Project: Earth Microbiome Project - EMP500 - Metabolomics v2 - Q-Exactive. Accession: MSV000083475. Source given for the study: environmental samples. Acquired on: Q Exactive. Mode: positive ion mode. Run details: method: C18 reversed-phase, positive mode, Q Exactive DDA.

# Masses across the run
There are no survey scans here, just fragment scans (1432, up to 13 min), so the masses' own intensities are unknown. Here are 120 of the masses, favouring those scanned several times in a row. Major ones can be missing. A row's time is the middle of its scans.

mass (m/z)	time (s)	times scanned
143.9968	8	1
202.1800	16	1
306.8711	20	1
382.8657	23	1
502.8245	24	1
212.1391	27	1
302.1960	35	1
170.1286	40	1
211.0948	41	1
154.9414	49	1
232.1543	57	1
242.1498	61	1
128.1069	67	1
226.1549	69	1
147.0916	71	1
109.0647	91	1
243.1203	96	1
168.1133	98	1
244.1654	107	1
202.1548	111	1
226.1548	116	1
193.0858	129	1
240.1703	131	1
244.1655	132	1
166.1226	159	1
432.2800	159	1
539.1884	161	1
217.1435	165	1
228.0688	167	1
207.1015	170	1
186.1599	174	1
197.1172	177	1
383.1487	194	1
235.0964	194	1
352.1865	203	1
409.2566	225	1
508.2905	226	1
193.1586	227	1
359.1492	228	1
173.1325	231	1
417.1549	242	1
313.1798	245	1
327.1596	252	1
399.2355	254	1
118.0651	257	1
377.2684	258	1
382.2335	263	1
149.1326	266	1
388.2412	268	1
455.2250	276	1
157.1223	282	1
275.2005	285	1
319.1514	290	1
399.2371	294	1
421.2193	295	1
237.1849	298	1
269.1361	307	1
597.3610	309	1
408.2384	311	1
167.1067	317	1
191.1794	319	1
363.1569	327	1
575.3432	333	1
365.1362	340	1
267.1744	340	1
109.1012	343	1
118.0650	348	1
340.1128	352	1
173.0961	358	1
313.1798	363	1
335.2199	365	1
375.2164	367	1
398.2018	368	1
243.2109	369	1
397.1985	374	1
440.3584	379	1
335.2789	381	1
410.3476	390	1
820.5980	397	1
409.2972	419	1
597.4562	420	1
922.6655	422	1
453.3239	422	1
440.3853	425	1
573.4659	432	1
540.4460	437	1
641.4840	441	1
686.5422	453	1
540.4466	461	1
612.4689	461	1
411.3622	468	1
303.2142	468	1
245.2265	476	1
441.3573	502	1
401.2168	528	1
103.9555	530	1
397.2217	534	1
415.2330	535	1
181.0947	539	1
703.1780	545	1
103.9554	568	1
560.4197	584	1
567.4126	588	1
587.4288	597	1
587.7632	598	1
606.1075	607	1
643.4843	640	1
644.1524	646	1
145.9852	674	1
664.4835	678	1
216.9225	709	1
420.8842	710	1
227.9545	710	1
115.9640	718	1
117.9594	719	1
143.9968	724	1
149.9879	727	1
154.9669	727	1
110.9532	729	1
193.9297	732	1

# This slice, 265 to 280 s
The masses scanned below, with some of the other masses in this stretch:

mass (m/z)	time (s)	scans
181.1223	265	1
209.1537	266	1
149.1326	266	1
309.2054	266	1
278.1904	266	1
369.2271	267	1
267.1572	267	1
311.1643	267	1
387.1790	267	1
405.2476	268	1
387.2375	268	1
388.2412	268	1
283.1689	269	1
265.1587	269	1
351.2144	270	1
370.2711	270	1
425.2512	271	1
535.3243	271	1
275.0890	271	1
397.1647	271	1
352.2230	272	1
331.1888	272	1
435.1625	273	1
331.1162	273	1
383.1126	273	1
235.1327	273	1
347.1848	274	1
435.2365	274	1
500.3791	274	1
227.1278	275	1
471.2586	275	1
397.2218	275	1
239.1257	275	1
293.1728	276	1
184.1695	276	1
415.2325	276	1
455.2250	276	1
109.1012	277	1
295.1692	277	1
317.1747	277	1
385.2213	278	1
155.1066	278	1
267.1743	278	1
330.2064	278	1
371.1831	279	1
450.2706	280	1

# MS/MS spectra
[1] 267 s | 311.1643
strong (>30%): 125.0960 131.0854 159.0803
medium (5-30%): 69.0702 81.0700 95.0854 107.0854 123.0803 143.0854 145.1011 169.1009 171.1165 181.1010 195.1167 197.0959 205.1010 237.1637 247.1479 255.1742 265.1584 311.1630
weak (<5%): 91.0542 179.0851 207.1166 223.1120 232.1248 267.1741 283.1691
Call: Ion formula C20H23O3+; adduct and structure open. Confidence 0.99.
Peak assignments: 69.0702: C5H9+; 81.0700: C6H9+; 91.0542: C7H7+; 95.0854: C7H11+; 107.0854: C8H11+; 123.0803: C8H11O+; 125.0960: C8H13O+; 131.0854: C10H11+; 143.0854: C11H11+; 145.1011: C11H13+; 159.0803: C11H11O+; 169.1009: C13H13+; 171.1165: C13H15+; 179.0851: C14H11+; 181.1010: C14H13+; 195.1167: C15H15+; 197.0959: C14H13O+; 205.1010: C16H13+; 207.1166: C16H15+; 223.1120: C16H15O+ (C4H8O2 lost); 237.1637: C18H21+ (C2H2O3 lost); 247.1479: C19H19+ (CH2O2 + H2O lost); 255.1742: C18H23O+ (C2O2 lost); 265.1584: C19H21O+ (CH2O2 lost); 267.1741: C19H23O+ (CO2 lost); 283.1691: C19H23O2+ (CO lost); 311.1630: precursor

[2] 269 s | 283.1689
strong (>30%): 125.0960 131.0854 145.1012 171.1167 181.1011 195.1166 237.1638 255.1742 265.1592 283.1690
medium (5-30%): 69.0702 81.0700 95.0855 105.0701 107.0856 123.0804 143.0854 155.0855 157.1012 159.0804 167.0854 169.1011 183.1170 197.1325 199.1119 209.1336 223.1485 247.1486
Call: Ion formula C19H23O2+; adduct and structure open. Confidence 1.00.
Peak assignments: 69.0702: C5H9+; 81.0700: C6H9+; 95.0855: C7H11+; 105.0701: C8H9+; 107.0856: C8H11+; 123.0804: C8H11O+; 125.0960: C8H13O+; 131.0854: C10H11+; 143.0854: C11H11+; 145.1012: C11H13+; 155.0855: C12H11+; 157.1012: C12H13+; 159.0804: C11H11O+; 167.0854: C13H11+; 169.1011: C13H13+; 171.1167: C13H15+; 181.1011: C14H13+; 183.1170: C14H15+; 195.1166: C15H15+ (C4H8O2 lost); 197.1325: C15H17+ (C4H6O2 lost); 199.1119: C14H15O+ (C5H8O lost); 223.1485: C17H19+ (C2H4O2 lost); 237.1638: C18H21+ (CH2O2 lost); 247.1486: C19H19+ (2 H2O lost); 255.1742: C18H23O+ (CO lost); 265.1592: C19H21O+ (H2O lost); 283.1690: precursor

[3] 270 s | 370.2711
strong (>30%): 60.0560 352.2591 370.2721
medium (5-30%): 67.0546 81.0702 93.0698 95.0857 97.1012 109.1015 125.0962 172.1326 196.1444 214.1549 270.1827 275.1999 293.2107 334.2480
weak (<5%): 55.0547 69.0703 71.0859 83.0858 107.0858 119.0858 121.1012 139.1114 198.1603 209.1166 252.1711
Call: Best ion formula, uncertain: C19H36N3O4+. Confidence 0.71.
Peak assignments: 67.0546: C5H7+; 69.0703: C5H9+; 71.0859: C5H11+; 81.0702: C6H9+; 83.0858: C6H11+; 93.0698: C7H9+; 95.0857: C7H11+; 97.1012: C7H13+; 109.1015: C8H13+; 125.0962: C8H13O+; 172.1326: C9H18NO2+; 196.1444: C10H18N3O+; 198.1603: C10H20N3O+; 214.1549: C10H20N3O2+; 275.1999: C18H27O2+; 293.2107: C18H29O3+ (CH7N3O lost); 334.2480: C19H32N3O2+ (2 H2O lost); 352.2591: C19H34N3O3+ (H2O lost); 370.2721: precursor

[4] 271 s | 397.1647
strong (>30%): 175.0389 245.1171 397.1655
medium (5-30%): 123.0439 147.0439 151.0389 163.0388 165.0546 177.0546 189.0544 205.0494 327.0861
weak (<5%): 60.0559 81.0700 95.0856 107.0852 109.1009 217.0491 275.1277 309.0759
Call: Best ion formula, uncertain: C23H25O6+. Confidence 0.68.
Peak assignments: 123.0439: C7H7O2+; 147.0439: C9H7O2+; 151.0389: C8H7O3+; 163.0388: C9H7O3+; 165.0546: C9H9O3+; 175.0389: C10H7O3+; 177.0546: C10H9O3+; 189.0544: C11H9O3+; 205.0494: C11H9O4+; 245.1171: C15H17O3+; 327.0861: C18H15O6+ (C5H10 lost); 397.1655: precursor

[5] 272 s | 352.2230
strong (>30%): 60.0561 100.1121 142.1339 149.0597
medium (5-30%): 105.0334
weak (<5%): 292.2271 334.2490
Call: Ion C18H30N3O4+, likely [M+H]+ of C18H29N3O4; structure open. Confidence 0.74.
Peak assignments: 100.1121: C6H14N+; 105.0334: C7H5O+; 142.1339: C7H16N3+; 149.0597: C9H9O2+

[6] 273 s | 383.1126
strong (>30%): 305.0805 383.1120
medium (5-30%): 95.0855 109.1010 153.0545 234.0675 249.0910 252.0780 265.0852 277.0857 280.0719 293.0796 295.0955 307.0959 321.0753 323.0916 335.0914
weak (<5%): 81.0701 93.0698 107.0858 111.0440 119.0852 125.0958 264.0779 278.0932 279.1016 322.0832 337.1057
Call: Ion formula C21H19O7+; adduct and structure open. Confidence 1.00.
Peak assignments: 81.0701: C6H9+; 93.0698: C7H9+; 95.0855: C7H11+; 107.0858: C8H11+; 111.0440: C6H7O2+; 119.0852: C9H11+; 153.0545: C8H9O3+; 249.0910: C17H13O2+; 265.0852: C17H13O3+; 277.0857: C18H13O3+; 279.1016: C18H15O3+; 295.0955: C18H15O4+ (C3H4O3 lost); 305.0805: C19H13O4+ (C2H6O3 lost); 307.0959: C19H15O4+ (C2H4O3 lost); 321.0753: C19H13O5+ (C2H6O2 lost); 323.0916: C19H15O5+ (C2H4O2 lost); 335.0914: C20H15O5+ (CH4O2 lost); 383.1120: precursor

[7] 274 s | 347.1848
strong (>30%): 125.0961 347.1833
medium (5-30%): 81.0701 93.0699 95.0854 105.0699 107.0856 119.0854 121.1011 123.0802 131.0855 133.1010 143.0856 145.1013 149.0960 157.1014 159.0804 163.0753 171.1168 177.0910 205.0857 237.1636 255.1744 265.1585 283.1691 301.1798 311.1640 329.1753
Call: Ion formula C20H27O5+; adduct and structure open. Confidence 1.00.
Peak assignments: 81.0701: C6H9+; 93.0699: C7H9+; 95.0854: C7H11+; 105.0699: C8H9+; 107.0856: C8H11+; 119.0854: C9H11+; 121.1011: C9H13+; 123.0802: C8H11O+; 125.0961: C8H13O+; 131.0855: C10H11+; 133.1010: C10H13+; 143.0856: C11H11+; 145.1013: C11H13+; 149.0960: C10H13O+; 157.1014: C12H13+; 159.0804: C11H11O+; 163.0753: C10H11O2+; 171.1168: C13H15+; 177.0910: C11H13O2+; 205.0857: C12H13O3+; 237.1636: C18H21+; 255.1744: C18H23O+ (C2H4O4 lost); 265.1585: C19H21O+; 283.1691: C19H23O2+ (CH2O2 + H2O lost); 301.1798: C19H25O3+ (CH2O2 lost); 311.1640: C20H23O3+ (2 H2O lost); 329.1753: C20H25O4+ (H2O lost); 347.1833: precursor

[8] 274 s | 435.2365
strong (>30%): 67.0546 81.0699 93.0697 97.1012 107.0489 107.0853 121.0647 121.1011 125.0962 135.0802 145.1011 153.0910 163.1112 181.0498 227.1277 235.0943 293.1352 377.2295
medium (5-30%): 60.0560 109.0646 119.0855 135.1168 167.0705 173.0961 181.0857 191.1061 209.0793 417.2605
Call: Best ion formula, uncertain: C22H36NaO7+. Another ion of the same compound would help confirm this. Confidence 0.86.
Peak assignments: 67.0546: C5H7+; 81.0699: C6H9+; 93.0697: C7H9+; 97.1012: C7H13+; 107.0489: C7H7O+; 107.0853: C8H11+; 109.0646: C7H9O+; 119.0855: C9H11+; 121.0647: C8H9O+; 121.1011: C9H13+; 125.0962: C8H13O+; 135.0802: C9H11O+; 135.1168: C10H15+; 145.1011: C11H13+; 153.0910: C9H13O2+; 163.1112: C11H15O+; 167.0705: C9H11O3+; 173.0961: C12H13O+; 181.0498: C9H9O4+; 181.0857: C10H13O3+; 191.1061: C12H15O2+; 209.0793: C9H14NaO4+; 227.1277: C12H19O4+; 235.0943: C11H16NaO4+; 293.1352: C14H22NaO5+; 377.2295: C20H34NaO5+ (C2H2O2 lost)

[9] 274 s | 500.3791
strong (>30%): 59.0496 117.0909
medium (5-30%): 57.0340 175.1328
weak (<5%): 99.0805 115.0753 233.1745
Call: [M+NH4]+ of C24H50O9, probably PPG (8), CC(O)COC(C)COC(C)COC(C)COC(C)COC(C)COC(C)COC(C)CO. Confidence 0.72.
Chance of each structure for C24H50O9 [M+NH4]+: PPG (8), CC(O)COC(C)COC(C)COC(C)COC(C)COC(C)COC(C)COC(C)CO, p=0.72; CC(O)COC(C)COC(C)COC(C)COCC(C)OCC(C)OCC(C)OCC(C)O, p=0.06; something else, p=0.22
Peak assignments: 57.0340: C3H5O+; 59.0496: C3H7O+; 117.0909: C6H13O2+; 175.1328: C9H19O3+

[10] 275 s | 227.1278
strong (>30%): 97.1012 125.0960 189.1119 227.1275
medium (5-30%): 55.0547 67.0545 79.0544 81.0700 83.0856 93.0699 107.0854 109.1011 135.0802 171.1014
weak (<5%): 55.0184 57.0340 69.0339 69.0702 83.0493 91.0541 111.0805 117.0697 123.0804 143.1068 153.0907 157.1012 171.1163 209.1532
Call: Ion formula C12H19O4+; adduct and structure open. Confidence 1.00.
Peak assignments: 55.0547: C4H7+; 57.0340: C3H5O+; 67.0545: C5H7+; 69.0339: C4H5O+; 69.0702: C5H9+; 79.0544: C6H7+; 81.0700: C6H9+; 83.0493: C5H7O+; 83.0856: C6H11+; 93.0699: C7H9+; 97.1012: C7H13+; 107.0854: C8H11+; 109.1011: C8H13+; 111.0805: C7H11O+; 117.0697: C9H9+; 125.0960: C8H13O+; 135.0802: C9H11O+ (C3H8O3 lost); 143.1068: C8H15O2+ (C4H4O2 lost); 153.0907: C9H13O2+ (C3H6O2 lost); 171.1014: C9H15O3+ (C3H4O lost); 189.1119: C9H17O4+ (C3H2 lost); 227.1275: precursor

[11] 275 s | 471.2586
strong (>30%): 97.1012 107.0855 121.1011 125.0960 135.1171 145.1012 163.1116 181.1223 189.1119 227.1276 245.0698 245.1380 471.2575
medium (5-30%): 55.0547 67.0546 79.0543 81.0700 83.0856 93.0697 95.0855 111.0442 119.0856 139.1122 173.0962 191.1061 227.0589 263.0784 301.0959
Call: Ion C24H39O9+, likely [M+H]+ of C24H38O9; structure open. Confidence 0.77.
Peak assignments: 55.0547: C4H7+; 67.0546: C5H7+; 79.0543: C6H7+; 81.0700: C6H9+; 83.0856: C6H11+; 93.0697: C7H9+; 95.0855: C7H11+; 97.1012: C7H13+; 107.0855: C8H11+; 111.0442: C6H7O2+; 119.0856: C9H11+; 121.1011: C9H13+; 125.0960: C8H13O+; 135.1171: C10H15+; 139.1122: C9H15O+; 145.1012: C11H13+; 163.1116: C11H15O+; 173.0962: C12H13O+; 181.1223: C11H17O2+; 189.1119: C9H17O4+; 191.1061: C12H15O2+; 227.1276: C12H19O4+; 245.1380: C12H21O5+; 471.2575: precursor

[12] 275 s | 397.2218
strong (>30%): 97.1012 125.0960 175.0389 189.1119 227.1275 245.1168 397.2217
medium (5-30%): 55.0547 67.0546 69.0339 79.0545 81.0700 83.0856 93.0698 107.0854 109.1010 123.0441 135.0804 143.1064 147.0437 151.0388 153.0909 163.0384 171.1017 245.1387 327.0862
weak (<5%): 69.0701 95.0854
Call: Best ion formula, uncertain: C21H33O7+. Another ion of the same compound would help confirm this. Confidence 0.89.
Peak assignments: 55.0547: C4H7+; 67.0546: C5H7+; 69.0339: C4H5O+; 69.0701: C5H9+; 79.0545: C6H7+; 81.0700: C6H9+; 83.0856: C6H11+; 93.0698: C7H9+; 95.0854: C7H11+; 97.1012: C7H13+; 107.0854: C8H11+; 109.1010: C8H13+; 123.0441: C7H7O2+; 125.0960: C8H13O+; 135.0804: C9H11O+; 143.1064: C8H15O2+; 147.0437: C9H7O2+; 151.0388: C8H7O3+; 153.0909: C9H13O2+; 163.0384: C9H7O3+; 171.1017: C9H15O3+; 175.0389: C10H7O3+; 189.1119: C9H17O4+; 227.1275: C12H19O4+; 245.1387: C12H21O5+; 397.2217: precursor

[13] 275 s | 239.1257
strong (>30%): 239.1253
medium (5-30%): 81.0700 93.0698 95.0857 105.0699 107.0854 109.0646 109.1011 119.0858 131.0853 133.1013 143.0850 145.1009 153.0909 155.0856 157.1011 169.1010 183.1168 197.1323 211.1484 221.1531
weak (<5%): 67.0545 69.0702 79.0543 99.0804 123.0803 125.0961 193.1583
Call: Ion C11H20NaO4+, likely [M+Na]+ of C11H20O4; structure open. Confidence 0.71.
Peak assignments: 67.0545: C5H7+; 69.0702: C5H9+; 79.0543: C6H7+; 81.0700: C6H9+; 93.0698: C7H9+; 95.0857: C7H11+; 99.0804: C6H11O+; 105.0699: C8H9+; 107.0854: C8H11+; 109.0646: C7H9O+; 109.1011: C8H13+; 119.0858: C9H11+; 123.0803: C8H11O+; 125.0961: C8H13O+; 131.0853: C10H11+; 133.1013: C10H13+; 143.0850: C11H11+; 145.1009: C11H13+; 153.0909: C9H13O2+; 239.1253: precursor

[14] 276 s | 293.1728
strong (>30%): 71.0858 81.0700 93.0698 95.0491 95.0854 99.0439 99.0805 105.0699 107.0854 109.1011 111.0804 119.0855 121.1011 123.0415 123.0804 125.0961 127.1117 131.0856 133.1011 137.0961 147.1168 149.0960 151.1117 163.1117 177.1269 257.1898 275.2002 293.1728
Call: Best ion formula, uncertain: C15H26NaO4+. Another ion of the same compound would help confirm this. Confidence 0.76.
Peak assignments: 71.0858: C5H11+; 81.0700: C6H9+; 93.0698: C7H9+; 95.0491: C6H7O+; 95.0854: C7H11+; 99.0439: C5H7O2+; 99.0805: C6H11O+; 105.0699: C8H9+; 107.0854: C8H11+; 109.1011: C8H13+; 111.0804: C7H11O+; 119.0855: C9H11+; 121.1011: C9H13+; 123.0415: C5H8NaO2+; 123.0804: C8H11O+; 125.0961: C8H13O+; 127.1117: C8H15O+; 131.0856: C10H11+; 133.1011: C10H13+; 137.0961: C9H13O+; 147.1168: C11H15+; 149.0960: C10H13O+; 151.1117: C10H15O+; 163.1117: C11H15O+; 177.1269: C12H17O+; 293.1728: precursor

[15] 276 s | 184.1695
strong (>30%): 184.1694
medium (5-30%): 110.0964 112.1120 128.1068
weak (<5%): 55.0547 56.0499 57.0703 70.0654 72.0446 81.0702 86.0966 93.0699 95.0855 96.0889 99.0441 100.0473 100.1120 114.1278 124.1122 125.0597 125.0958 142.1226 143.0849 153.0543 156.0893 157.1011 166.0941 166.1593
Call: Ion formula C11H22NO+; adduct and structure open. Confidence 1.00.
Peak assignments: 55.0547: C4H7+; 56.0499: C3H6N+; 57.0703: C4H9+; 70.0654: C4H8N+; 72.0446: C3H6NO+; 86.0966: C5H12N+ (C6H10O lost); 93.0699: C7H9+; 95.0855: C7H11+ (C4H11NO lost); 100.1120: C6H14N+ (C5H8O lost); 110.0964: C7H12N+ (C4H10O lost); 112.1120: C7H14N+ (C4H8O lost); 114.1278: C7H16N+ (C4H6O lost); 124.1122: C8H14N+ (C3H8O lost); 128.1068: C7H14NO+ (C4H8 lost); 142.1226: C8H16NO+ (C3H6 lost); 166.1593: C11H20N+ (H2O lost); 184.1694: precursor

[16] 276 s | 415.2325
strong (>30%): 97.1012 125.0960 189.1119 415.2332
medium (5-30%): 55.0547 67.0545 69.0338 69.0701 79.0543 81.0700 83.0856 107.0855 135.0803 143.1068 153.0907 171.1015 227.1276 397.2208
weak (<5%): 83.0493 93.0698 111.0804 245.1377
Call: Ion formula C21H35O8+; adduct and structure open. Confidence 0.94.
Peak assignments: 55.0547: C4H7+; 67.0545: C5H7+; 69.0338: C4H5O+; 69.0701: C5H9+; 79.0543: C6H7+; 81.0700: C6H9+; 83.0856: C6H11+; 93.0698: C7H9+; 97.1012: C7H13+; 107.0855: C8H11+; 111.0804: C7H11O+; 125.0960: C8H13O+; 135.0803: C9H11O+; 143.1068: C8H15O2+; 153.0907: C9H13O2+; 171.1015: C9H15O3+; 189.1119: C9H17O4+; 227.1276: C12H19O4+; 397.2208: C21H33O7+ (H2O lost); 415.2332: precursor

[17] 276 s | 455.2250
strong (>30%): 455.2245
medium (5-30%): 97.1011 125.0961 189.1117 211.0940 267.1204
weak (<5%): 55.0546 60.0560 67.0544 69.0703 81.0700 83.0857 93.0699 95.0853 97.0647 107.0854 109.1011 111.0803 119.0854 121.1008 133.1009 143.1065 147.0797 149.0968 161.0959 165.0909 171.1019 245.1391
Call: Best ion formula, uncertain: C21H36NaO9+.
Peak assignments: 55.0546: C4H7+; 67.0544: C5H7+; 69.0703: C5H9+; 81.0700: C6H9+; 83.0857: C6H11+; 93.0699: C7H9+; 95.0853: C7H11+; 97.0647: C6H9O+; 97.1011: C7H13+; 107.0854: C8H11+; 109.1011: C8H13+; 111.0803: C7H11O+; 119.0854: C9H11+; 121.1008: C9H13+; 125.0961: C8H13O+; 133.1009: C10H13+; 143.1065: C8H15O2+; 147.0797: C10H11O+; 149.0968: C10H13O+; 161.0959: C11H13O+; 165.0909: C10H13O2+; 171.1019: C9H15O3+; 189.1117: C9H17O4+; 211.0940: C9H16NaO4+; 245.1391: C12H21O5+; 267.1204: C12H20NaO5+; 455.2245: precursor

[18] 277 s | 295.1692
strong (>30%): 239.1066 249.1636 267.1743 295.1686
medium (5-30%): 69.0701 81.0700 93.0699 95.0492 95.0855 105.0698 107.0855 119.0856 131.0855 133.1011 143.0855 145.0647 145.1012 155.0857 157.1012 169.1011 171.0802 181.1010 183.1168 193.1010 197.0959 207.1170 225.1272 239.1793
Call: Ion formula C20H23O2+; adduct and structure open. Confidence 1.00.
Peak assignments: 69.0701: C5H9+; 81.0700: C6H9+; 93.0699: C7H9+; 95.0492: C6H7O+; 95.0855: C7H11+; 105.0698: C8H9+; 107.0855: C8H11+; 119.0856: C9H11+; 131.0855: C10H11+; 133.1011: C10H13+; 143.0855: C11H11+; 145.0647: C10H9O+; 145.1012: C11H13+; 155.0857: C12H11+; 157.1012: C12H13+; 169.1011: C13H13+; 171.0802: C12H11O+; 181.1010: C14H13+; 183.1168: C14H15+; 193.1010: C15H13+; 197.0959: C14H13O+ (C6H10O lost); 207.1170: C16H15+ (C4H8O2 lost); 225.1272: C16H17O+ (C4H6O lost); 239.1066: C16H15O2+ (C4H8 lost); 239.1793: C18H23+ (C2O2 lost); 249.1636: C19H21+ (CH2O2 lost); 267.1743: C19H23O+ (CO lost); 295.1686: precursor

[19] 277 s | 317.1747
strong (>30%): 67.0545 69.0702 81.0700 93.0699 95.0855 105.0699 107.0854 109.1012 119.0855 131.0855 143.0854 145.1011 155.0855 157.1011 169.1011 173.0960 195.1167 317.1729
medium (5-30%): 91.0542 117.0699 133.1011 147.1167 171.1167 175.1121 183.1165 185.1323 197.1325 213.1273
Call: Ion formula C19H25O4+; adduct and structure open. Confidence 1.00.
Peak assignments: 67.0545: C5H7+; 69.0702: C5H9+; 81.0700: C6H9+; 91.0542: C7H7+; 93.0699: C7H9+; 95.0855: C7H11+; 105.0699: C8H9+; 107.0854: C8H11+; 109.1012: C8H13+; 117.0699: C9H9+; 119.0855: C9H11+; 131.0855: C10H11+; 133.1011: C10H13+; 143.0854: C11H11+; 145.1011: C11H13+; 147.1167: C11H15+; 155.0855: C12H11+; 157.1011: C12H13+; 169.1011: C13H13+; 171.1167: C13H15+; 173.0960: C12H13O+; 175.1121: C12H15O+; 183.1165: C14H15+; 185.1323: C14H17+; 195.1167: C15H15+; 197.1325: C15H17+; 213.1273: C15H17O+; 317.1729: precursor

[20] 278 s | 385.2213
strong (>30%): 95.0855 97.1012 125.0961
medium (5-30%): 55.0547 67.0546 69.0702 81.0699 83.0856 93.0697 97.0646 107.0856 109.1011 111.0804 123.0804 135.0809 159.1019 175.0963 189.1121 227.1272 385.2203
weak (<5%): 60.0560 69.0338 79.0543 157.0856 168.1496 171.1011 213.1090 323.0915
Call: Formula candidates: C20H33O7+ 0.64. Under C20H33O7+: fragments: 227.1272 C12H19O4+, 189.1121 C9H17O4+, 175.0963 C8H15O4+, 171.1011 C9H15O3+, 159.1019 C8H15O3+, 135.0809 C9H11O+, 125.0961 C8H13O+, 123.0804 C8H11O+, 111.0804 C7H11O+, 109.1011 C8H13+, 107.0856 C8H11+, 97.1012 C7H13+, 97.0646 C6H9O+, 95.0855 C7H11+, 93.0697 C7H9+, 83.0856 C6H11+, 81.0699 C6H9+, 79.0543 C6H7+, 69.0702 C5H9+, 69.0338 C4H5O+, 67.0546 C5H7+, 55.0547 C4H7+. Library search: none.

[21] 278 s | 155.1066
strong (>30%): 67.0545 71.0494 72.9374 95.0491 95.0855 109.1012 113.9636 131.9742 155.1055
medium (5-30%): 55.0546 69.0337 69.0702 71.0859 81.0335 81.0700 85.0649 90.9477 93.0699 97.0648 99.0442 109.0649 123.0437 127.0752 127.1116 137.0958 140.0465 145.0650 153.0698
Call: Ion C9H15O2+, likely [M+H]+ of C9H14O2; structure open. Confidence 0.78.
Chance of each structure for C9H14O2 [M+H]+: 5-pent-1-enyloxolan-2-one, CCCC=CC1CCC(=O)O1, p=0.20; something else, p=0.80
Peak assignments: 55.0546: C4H7+; 67.0545: C5H7+ (C4H8O2 lost); 69.0337: C4H5O+ (C5H10O lost); 69.0702: C5H9+ (C4H6O2 lost); 71.0494: C4H7O+ (C5H8O lost); 71.0859: C5H11+ (C4H4O2 lost); 81.0335: C5H5O+ (C4H10O lost); 81.0700: C6H9+ (C3H6O2 lost); 85.0649: C5H9O+ (C4H6O lost); 93.0699: C7H9+ (C2H6O2 lost); 95.0491: C6H7O+ (C3H8O lost); 95.0855: C7H11+ (C2H4O2 lost); 97.0648: C6H9O+ (C3H6O lost); 99.0442: C5H7O2+ (C4H8 lost); 109.0649: C7H9O+ (C2H6O lost); 109.1012: C8H13+ (CH2O2 lost); 127.0752: C7H11O2+ (C2H4 lost); 127.1116: C8H15O+ (CO lost); 137.0958: C9H13O+ (H2O lost); 155.1055: precursor

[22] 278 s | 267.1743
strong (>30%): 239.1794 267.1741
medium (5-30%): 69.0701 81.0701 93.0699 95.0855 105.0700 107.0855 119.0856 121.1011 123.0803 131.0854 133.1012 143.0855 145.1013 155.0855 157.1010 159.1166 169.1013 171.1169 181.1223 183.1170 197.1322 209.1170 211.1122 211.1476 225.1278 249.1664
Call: Ion formula C19H23O+; adduct and structure open. Confidence 1.00.
Peak assignments: 69.0701: C5H9+; 81.0701: C6H9+; 93.0699: C7H9+; 95.0855: C7H11+; 105.0700: C8H9+; 107.0855: C8H11+; 119.0856: C9H11+; 121.1011: C9H13+; 123.0803: C8H11O+; 131.0854: C10H11+; 133.1012: C10H13+; 143.0855: C11H11+; 145.1013: C11H13+; 155.0855: C12H11+; 157.1010: C12H13+; 159.1166: C12H15+; 169.1013: C13H13+ (C6H10O lost); 171.1169: C13H15+ (C6H8O lost); 183.1170: C14H15+ (C5H8O lost); 197.1322: C15H17+ (C4H6O lost); 211.1122: C15H15O+ (C4H8 lost); 211.1476: C16H19+ (C3H4O lost); 225.1278: C16H17O+ (C3H6 lost); 239.1794: C18H23+ (CO lost); 267.1741: precursor

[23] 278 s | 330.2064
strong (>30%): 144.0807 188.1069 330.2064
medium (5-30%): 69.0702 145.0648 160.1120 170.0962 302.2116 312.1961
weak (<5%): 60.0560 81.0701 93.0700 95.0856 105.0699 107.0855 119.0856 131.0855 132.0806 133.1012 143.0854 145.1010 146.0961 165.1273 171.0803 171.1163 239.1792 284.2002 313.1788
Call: Ion formula C20H28NO3+; adduct and structure open. Confidence 0.99.
Peak assignments: 69.0702: C5H9+; 95.0856: C7H11+; 131.0855: C10H11+; 132.0806: C9H10N+; 143.0854: C11H11+; 144.0807: C10H10N+; 145.0648: C10H9O+; 160.1120: C11H14N+; 165.1273: C11H17O+; 170.0962: C12H12N+; 171.0803: C12H11O+; 188.1069: C12H14NO+; 284.2002: C19H26NO+ (CH2O2 lost); 302.2116: C19H28NO2+ (CO lost); 312.1961: C20H26NO2+ (H2O lost); 330.2064: precursor

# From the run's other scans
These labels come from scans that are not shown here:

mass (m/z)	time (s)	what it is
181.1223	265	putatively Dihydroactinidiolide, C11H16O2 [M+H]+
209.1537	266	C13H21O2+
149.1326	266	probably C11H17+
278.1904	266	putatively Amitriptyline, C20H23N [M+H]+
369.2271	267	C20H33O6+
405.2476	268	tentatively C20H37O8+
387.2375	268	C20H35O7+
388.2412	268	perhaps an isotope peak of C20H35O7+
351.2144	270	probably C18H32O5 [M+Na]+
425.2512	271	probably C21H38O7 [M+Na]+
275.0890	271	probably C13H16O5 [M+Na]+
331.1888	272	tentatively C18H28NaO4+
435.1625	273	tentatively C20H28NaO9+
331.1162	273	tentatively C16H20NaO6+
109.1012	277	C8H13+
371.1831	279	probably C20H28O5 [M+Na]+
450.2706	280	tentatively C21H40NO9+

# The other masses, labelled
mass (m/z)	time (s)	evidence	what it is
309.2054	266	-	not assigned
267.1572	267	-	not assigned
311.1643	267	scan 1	C20H23O3+
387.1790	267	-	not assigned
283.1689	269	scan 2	C19H23O2+
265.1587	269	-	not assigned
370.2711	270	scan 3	tentatively C19H36N3O4+
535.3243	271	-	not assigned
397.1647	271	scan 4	tentatively C23H25O6+
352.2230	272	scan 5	probably C18H29N3O4 [M+H]+
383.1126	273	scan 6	C21H19O7+
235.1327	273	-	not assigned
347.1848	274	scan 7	C20H27O5+
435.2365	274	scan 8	tentatively C22H36NaO7+
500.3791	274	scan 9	likely PPG (8), C24H50O9 [M+NH4]+, usually a lab contaminant
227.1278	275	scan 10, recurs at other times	C12H19O4+ (perhaps background, or a peak's tail)
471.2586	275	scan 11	probably C24H38O9 [M+H]+
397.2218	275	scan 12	tentatively C21H33O7+
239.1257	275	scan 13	probably C11H20O4 [M+Na]+
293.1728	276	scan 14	tentatively C15H26NaO4+
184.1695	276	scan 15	C11H22NO+
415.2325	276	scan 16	C21H35O8+
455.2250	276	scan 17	tentatively C21H36NaO9+
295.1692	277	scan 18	C20H23O2+
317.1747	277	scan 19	C19H25O4+
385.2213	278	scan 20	not assigned
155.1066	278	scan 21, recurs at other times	probably C9H14O2 [M+H]+ (perhaps background, or a peak's tail)
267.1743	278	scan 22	C19H23O+
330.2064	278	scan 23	C20H28NO3+